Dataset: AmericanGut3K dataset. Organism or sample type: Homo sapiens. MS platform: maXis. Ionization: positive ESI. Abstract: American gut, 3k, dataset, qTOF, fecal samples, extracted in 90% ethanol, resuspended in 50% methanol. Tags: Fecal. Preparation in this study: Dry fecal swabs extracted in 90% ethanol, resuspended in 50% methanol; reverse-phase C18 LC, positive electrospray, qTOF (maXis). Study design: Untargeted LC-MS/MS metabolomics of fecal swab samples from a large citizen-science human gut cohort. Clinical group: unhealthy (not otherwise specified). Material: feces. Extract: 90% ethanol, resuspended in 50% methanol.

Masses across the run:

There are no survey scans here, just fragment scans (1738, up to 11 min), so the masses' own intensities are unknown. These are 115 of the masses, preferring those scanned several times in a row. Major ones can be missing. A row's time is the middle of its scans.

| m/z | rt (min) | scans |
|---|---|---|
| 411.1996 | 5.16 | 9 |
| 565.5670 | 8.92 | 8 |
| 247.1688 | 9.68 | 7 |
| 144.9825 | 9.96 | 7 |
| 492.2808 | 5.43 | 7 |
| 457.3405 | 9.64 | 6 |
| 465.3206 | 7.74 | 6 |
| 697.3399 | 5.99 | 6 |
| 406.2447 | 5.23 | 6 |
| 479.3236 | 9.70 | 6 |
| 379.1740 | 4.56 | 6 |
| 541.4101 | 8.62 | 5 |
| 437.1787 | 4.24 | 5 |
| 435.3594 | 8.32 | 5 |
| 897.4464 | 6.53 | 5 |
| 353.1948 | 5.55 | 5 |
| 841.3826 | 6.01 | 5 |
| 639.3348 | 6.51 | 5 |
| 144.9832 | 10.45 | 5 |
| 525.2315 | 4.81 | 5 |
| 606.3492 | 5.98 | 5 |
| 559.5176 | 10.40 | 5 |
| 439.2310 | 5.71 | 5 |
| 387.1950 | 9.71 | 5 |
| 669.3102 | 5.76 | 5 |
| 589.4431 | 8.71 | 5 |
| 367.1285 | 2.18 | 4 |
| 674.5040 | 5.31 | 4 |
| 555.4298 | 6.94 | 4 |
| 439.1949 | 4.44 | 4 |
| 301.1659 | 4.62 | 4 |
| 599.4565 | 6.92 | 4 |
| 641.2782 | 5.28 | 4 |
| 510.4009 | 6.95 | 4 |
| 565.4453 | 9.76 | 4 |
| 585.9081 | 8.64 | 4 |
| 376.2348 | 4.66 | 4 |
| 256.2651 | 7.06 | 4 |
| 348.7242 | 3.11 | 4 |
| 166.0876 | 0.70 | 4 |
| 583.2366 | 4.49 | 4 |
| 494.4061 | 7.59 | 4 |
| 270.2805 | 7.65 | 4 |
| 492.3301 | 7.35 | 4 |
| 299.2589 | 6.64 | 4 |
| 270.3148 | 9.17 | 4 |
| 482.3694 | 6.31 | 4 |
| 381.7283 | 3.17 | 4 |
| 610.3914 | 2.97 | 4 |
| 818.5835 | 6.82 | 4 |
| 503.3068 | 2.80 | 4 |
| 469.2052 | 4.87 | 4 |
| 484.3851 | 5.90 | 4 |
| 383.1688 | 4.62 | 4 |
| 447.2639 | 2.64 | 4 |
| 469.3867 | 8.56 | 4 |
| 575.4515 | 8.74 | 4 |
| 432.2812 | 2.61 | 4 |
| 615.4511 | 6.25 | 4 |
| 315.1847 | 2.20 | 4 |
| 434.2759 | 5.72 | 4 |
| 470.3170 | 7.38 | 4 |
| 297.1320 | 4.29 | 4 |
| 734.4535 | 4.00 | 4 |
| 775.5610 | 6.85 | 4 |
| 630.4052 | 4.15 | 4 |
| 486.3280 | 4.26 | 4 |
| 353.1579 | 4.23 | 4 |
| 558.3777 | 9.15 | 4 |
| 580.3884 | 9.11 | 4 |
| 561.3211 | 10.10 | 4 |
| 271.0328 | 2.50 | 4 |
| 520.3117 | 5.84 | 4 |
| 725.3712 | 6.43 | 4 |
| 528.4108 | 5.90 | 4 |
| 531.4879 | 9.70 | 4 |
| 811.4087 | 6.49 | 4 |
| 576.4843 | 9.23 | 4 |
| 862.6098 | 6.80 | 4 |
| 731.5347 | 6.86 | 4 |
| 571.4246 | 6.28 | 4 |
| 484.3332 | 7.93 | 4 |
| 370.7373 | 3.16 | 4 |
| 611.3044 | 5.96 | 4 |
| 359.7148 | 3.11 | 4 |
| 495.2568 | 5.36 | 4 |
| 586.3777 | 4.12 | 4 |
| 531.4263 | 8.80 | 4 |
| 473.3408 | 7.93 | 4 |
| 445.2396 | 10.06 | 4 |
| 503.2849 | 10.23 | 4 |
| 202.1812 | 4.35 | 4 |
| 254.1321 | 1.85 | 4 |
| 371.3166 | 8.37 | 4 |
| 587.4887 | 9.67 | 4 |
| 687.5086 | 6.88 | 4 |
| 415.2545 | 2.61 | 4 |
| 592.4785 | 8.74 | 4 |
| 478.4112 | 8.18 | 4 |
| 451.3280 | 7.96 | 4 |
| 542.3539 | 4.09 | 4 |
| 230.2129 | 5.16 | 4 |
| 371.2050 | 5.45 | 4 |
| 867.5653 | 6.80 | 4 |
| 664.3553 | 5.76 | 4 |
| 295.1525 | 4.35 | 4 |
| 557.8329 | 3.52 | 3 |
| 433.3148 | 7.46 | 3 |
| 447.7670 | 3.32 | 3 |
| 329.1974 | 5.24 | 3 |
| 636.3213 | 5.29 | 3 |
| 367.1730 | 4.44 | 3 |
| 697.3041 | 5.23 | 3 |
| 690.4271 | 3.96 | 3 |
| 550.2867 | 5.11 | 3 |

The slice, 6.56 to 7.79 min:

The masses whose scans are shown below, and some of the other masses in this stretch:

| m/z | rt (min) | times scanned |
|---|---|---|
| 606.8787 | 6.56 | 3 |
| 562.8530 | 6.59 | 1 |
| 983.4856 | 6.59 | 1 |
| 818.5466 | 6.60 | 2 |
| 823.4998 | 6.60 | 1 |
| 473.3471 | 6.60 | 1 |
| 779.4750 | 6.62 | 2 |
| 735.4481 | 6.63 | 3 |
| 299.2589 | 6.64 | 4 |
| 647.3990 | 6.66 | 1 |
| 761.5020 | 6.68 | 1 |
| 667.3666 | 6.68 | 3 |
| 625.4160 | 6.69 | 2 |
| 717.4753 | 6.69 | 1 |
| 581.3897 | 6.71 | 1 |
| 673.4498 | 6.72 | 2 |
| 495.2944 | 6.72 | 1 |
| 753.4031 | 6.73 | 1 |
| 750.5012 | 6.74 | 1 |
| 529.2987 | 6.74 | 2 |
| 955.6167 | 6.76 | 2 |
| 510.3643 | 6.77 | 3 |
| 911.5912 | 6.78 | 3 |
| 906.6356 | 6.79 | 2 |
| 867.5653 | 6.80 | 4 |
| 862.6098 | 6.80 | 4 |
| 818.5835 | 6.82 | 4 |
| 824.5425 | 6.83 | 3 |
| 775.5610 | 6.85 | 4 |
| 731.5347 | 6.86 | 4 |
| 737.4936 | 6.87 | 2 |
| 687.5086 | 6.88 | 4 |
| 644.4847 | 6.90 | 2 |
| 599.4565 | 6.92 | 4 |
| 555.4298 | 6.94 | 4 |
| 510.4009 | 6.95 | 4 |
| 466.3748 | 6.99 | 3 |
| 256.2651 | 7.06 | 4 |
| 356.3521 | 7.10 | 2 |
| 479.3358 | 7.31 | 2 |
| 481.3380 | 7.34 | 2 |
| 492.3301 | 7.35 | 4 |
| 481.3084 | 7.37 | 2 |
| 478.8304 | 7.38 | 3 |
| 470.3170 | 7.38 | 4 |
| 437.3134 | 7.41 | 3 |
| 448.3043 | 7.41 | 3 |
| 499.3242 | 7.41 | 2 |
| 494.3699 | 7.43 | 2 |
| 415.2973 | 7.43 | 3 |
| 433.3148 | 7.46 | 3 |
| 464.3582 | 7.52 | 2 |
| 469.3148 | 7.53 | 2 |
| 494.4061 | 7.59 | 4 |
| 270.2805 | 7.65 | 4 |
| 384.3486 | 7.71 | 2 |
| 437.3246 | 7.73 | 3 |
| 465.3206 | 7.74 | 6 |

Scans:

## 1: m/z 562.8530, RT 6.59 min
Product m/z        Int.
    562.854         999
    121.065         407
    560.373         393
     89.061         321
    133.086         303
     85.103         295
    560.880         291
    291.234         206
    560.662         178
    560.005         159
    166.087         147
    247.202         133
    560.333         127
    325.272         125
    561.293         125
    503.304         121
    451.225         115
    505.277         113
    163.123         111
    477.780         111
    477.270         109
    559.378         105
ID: Fragments with one fitting formula: 163.123 C10H15N2+, 121.065 C8H9O+.

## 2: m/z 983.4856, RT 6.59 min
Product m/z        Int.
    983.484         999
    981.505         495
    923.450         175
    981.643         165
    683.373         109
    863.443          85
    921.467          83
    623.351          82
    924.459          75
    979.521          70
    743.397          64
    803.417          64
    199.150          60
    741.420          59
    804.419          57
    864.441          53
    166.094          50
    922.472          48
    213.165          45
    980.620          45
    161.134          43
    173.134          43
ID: Tentative composition C47H76NaO20+. A better scan would help confirm this.

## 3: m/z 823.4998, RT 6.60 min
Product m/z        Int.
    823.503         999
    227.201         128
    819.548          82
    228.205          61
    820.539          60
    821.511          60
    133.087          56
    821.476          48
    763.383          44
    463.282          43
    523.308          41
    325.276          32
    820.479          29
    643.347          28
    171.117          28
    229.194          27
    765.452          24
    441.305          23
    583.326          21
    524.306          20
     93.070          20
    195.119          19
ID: Tentative composition C39H76NaO16+. Another ion of the same compound would help confirm this.

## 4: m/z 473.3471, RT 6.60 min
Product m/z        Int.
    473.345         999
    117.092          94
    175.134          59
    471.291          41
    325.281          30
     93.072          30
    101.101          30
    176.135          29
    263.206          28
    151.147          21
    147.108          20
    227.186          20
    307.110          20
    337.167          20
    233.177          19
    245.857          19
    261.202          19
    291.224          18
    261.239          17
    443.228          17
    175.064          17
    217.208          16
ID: Fragments with one fitting formula: 151.147 C11H19+.

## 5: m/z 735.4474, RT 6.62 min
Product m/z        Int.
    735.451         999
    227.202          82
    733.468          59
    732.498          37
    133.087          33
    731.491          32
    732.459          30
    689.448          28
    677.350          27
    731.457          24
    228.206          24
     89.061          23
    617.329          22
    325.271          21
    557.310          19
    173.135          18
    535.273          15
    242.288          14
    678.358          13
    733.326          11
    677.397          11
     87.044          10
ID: Tentative composition C35H68NaO14+. Another ion of the same compound would help confirm this.

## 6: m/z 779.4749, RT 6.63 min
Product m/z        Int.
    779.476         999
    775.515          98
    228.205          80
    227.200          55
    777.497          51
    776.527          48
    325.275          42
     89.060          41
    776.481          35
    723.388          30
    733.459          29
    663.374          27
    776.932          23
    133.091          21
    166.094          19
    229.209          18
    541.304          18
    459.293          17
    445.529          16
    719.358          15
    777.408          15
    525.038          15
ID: Fragments with one fitting formula: 89.060 C4H9O2+. Commonly read as 89.060 (polyethylene glycol unit), though other structures fit.

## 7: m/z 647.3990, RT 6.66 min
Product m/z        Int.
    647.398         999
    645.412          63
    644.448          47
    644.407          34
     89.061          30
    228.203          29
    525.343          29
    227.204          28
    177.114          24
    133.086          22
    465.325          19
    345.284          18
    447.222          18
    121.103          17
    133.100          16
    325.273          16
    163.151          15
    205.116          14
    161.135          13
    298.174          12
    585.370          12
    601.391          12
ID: Neutral losses: CH2O2 to 601.391.

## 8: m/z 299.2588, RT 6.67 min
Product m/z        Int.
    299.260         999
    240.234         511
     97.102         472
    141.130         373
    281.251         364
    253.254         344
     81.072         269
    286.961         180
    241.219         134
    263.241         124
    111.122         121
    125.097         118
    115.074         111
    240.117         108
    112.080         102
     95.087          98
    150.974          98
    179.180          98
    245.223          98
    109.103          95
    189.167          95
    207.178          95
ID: Neutral losses: CH2O2 to 253.254. Fragments with one fitting formula: 125.097 C8H13O+.

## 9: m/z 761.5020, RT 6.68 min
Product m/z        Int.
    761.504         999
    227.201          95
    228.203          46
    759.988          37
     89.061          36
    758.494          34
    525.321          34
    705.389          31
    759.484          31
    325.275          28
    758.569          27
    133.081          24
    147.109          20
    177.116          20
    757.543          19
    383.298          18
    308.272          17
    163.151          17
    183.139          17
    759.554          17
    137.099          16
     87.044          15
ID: Tentative composition C40H73O13+. A better scan would help confirm this.

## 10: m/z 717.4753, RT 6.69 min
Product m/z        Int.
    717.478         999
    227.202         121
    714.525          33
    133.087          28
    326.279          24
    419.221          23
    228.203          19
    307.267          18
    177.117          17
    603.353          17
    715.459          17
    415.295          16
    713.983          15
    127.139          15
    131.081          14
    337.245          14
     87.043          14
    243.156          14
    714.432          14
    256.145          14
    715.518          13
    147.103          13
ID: Tentative composition C38H69O12+. A better scan would help confirm this.

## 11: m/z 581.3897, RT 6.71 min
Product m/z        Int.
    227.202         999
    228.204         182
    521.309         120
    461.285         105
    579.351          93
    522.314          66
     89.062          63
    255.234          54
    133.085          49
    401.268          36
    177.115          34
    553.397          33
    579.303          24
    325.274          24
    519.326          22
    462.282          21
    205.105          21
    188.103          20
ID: Tentative composition C29H57O11+. A better scan would help confirm this.

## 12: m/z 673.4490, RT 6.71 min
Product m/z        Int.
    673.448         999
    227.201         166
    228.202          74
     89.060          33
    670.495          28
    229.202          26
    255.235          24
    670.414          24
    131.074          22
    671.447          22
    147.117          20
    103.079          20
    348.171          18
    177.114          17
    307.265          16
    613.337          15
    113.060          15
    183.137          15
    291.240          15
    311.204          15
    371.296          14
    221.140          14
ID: Tentative composition C36H65O11+. A better scan would help confirm this.

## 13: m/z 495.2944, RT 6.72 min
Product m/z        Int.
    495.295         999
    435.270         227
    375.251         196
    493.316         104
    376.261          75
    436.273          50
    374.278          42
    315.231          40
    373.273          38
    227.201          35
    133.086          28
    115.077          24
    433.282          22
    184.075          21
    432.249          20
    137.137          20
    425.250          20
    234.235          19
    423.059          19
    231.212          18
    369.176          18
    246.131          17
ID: Tentative composition C25H44NaO8+. A better scan would help confirm this. Estimated probability 0.78.
Assigned peaks: 227.201: C14H27O2+; 315.231: C19H32NaO2+ (C6H12O6 lost); 376.261: C23H36O4+•; 435.270: C23H40NaO6+ (C2H4O2 lost); 495.295: precursor

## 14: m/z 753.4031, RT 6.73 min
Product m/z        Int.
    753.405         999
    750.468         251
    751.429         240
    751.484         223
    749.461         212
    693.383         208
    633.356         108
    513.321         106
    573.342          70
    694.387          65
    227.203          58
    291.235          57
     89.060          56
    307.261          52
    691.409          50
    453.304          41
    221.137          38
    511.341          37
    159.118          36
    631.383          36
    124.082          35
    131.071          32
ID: Neutral losses: C2H4O2 to 693.383, C6H12O6 to 573.342. Fragments with one fitting formula: 131.071 C6H11O3+, 89.060 C4H9O2+. Commonly read as 89.060 (polyethylene glycol unit), though other structures fit.

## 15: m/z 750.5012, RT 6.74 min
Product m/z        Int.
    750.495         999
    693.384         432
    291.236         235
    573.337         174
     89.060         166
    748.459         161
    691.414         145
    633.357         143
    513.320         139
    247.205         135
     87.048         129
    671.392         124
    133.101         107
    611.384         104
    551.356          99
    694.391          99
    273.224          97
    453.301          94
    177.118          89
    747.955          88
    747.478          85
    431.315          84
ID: Fragments with one fitting formula: 89.060 C4H9O2+. Commonly read as 89.060 (polyethylene glycol unit), though other structures fit.

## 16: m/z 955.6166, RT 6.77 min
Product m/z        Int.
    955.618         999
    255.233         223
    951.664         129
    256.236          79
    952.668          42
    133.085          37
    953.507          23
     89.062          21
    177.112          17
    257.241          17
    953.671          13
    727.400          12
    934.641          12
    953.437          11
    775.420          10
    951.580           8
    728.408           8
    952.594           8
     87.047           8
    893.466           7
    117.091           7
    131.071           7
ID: Ion formula C46H92NaO18+; adduct and structure open. Another ion of the same compound would help confirm this.

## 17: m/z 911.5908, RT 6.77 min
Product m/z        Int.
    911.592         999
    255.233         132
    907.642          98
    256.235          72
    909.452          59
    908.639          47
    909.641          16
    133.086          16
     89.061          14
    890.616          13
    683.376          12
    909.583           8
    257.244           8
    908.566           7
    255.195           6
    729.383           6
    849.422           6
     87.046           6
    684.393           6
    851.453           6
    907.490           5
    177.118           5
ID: [M+Na]+ of C44H88O17; probably CCCCCCCCCCCCCC(=O)OCCOCCOCCOCCOCCOCCOCCOCCOCCOCCOCCOCCOCCOCCOCCO or a near isomer.

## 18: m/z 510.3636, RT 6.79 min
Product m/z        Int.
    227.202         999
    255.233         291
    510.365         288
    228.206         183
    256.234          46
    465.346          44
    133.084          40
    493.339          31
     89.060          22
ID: Tentative composition C25H52NO9+. A better scan would help confirm this.

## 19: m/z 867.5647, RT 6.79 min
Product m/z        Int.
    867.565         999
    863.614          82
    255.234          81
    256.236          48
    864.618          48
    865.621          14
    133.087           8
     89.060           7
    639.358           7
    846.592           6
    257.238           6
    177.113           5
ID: Tentative composition C42H84NaO16+. Another ion of the same compound would help confirm this.

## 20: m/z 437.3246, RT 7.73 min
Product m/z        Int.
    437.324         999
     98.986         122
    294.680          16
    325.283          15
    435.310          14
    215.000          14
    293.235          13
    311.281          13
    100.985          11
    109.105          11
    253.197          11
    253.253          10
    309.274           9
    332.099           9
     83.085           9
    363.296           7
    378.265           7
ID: Tentative composition C24H46NaO5+. Another ion of the same compound would help confirm this.

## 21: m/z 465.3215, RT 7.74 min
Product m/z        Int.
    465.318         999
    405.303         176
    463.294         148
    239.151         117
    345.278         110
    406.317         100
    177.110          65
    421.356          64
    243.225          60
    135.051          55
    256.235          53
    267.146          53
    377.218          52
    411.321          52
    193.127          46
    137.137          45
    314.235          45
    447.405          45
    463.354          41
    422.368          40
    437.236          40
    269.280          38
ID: Tentative composition C27H45O6+. A better scan would help confirm this.

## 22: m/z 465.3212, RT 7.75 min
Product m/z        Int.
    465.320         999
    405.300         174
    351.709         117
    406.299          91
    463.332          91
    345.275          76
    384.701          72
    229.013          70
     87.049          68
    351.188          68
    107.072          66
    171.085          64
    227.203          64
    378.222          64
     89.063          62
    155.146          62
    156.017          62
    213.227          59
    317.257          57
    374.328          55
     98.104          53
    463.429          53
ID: Tentative composition C27H45O6+.

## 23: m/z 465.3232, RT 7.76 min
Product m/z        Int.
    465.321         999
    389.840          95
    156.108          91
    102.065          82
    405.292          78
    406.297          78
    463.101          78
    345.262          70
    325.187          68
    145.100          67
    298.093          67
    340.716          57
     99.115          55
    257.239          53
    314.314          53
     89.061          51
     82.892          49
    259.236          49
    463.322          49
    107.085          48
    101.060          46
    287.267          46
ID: Tentative composition C27H45O6+. A better scan would help confirm this.

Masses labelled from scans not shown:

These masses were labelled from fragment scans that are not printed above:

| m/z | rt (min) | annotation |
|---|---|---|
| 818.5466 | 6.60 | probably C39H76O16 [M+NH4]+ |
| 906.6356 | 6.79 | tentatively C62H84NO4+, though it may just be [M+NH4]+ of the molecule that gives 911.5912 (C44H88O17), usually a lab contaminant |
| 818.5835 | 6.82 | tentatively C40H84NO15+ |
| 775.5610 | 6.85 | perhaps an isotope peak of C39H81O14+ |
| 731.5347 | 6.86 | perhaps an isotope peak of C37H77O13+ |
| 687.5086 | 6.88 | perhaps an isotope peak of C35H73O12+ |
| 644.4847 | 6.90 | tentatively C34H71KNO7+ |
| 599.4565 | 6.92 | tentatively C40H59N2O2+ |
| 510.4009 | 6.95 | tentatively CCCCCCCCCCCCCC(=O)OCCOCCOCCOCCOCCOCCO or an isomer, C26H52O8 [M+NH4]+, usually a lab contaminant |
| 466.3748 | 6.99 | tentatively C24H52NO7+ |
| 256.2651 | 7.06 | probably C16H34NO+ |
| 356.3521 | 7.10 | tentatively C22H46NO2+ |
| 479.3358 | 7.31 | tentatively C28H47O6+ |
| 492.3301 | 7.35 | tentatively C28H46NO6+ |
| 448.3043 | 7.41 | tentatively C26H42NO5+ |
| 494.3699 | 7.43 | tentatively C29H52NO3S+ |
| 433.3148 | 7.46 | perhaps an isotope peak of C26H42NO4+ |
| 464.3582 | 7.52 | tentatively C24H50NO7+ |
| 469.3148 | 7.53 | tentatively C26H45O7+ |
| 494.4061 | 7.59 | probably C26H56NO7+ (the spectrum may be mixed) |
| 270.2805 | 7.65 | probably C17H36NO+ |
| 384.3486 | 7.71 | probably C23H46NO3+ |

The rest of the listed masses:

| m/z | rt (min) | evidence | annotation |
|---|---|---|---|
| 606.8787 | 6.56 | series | probably an ethoxylated polymer, one of a series 44.026 Da apart in neutral mass |
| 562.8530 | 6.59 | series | probably an ethoxylated polymer, one of a series 44.026 Da apart in neutral mass |
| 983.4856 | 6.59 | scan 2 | tentatively C47H76NaO20+ |
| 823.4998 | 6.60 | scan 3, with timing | probably [M+Na]+ of the molecule that gives 818.5466 (C39H76O16) |
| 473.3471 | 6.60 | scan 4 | no label |
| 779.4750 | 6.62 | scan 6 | no label |
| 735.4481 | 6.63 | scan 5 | tentatively C35H68NaO14+ |
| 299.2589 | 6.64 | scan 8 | no label |
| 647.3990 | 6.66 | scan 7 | no label |
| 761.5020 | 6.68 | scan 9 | tentatively C40H73O13+ |
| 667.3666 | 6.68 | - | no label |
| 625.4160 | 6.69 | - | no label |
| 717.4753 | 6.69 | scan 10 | tentatively C38H69O12+ |
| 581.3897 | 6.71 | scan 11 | tentatively C29H57O11+ |
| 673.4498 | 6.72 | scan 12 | tentatively C36H65O11+ |
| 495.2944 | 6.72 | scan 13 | tentatively C25H44NaO8+ |
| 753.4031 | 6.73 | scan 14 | no label |
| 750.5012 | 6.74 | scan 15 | no label |
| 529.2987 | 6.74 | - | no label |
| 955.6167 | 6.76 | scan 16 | probably C46H92NaO18+ |
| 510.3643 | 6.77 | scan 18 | tentatively C25H52NO9+ |
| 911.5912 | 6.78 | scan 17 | likely CCCCCCCCCCCCCC(=O)OCCOCCOCCOCCOCCOCCOCCOCCOCCOCCOCCOCCOCCOCCOCCO or an isomer, C44H88O17 [M+Na]+, usually a lab contaminant |
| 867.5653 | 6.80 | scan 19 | tentatively C42H84NaO16+ |
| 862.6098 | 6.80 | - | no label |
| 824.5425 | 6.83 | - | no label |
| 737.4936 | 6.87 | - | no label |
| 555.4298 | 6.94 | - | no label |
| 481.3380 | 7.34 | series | probably an ethoxylated polymer, one of a series 44.026 Da apart in neutral mass |
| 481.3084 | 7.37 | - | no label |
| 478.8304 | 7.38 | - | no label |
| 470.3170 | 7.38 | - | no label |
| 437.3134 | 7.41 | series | probably an ethoxylated polymer, one of a series 44.026 Da apart in neutral mass |
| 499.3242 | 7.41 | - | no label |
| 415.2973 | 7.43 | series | probably an ethoxylated polymer, one of a series 44.026 Da apart in neutral mass |
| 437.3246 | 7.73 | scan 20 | tentatively C24H46NaO5+ |
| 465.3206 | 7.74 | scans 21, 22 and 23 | tentatively C27H45O6+ |

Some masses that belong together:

- At 6.60 min, 2 masses probably come from one molecule, C39H76O16: 818.5466 [M+NH4]+ and 823.4998 [M+Na]+.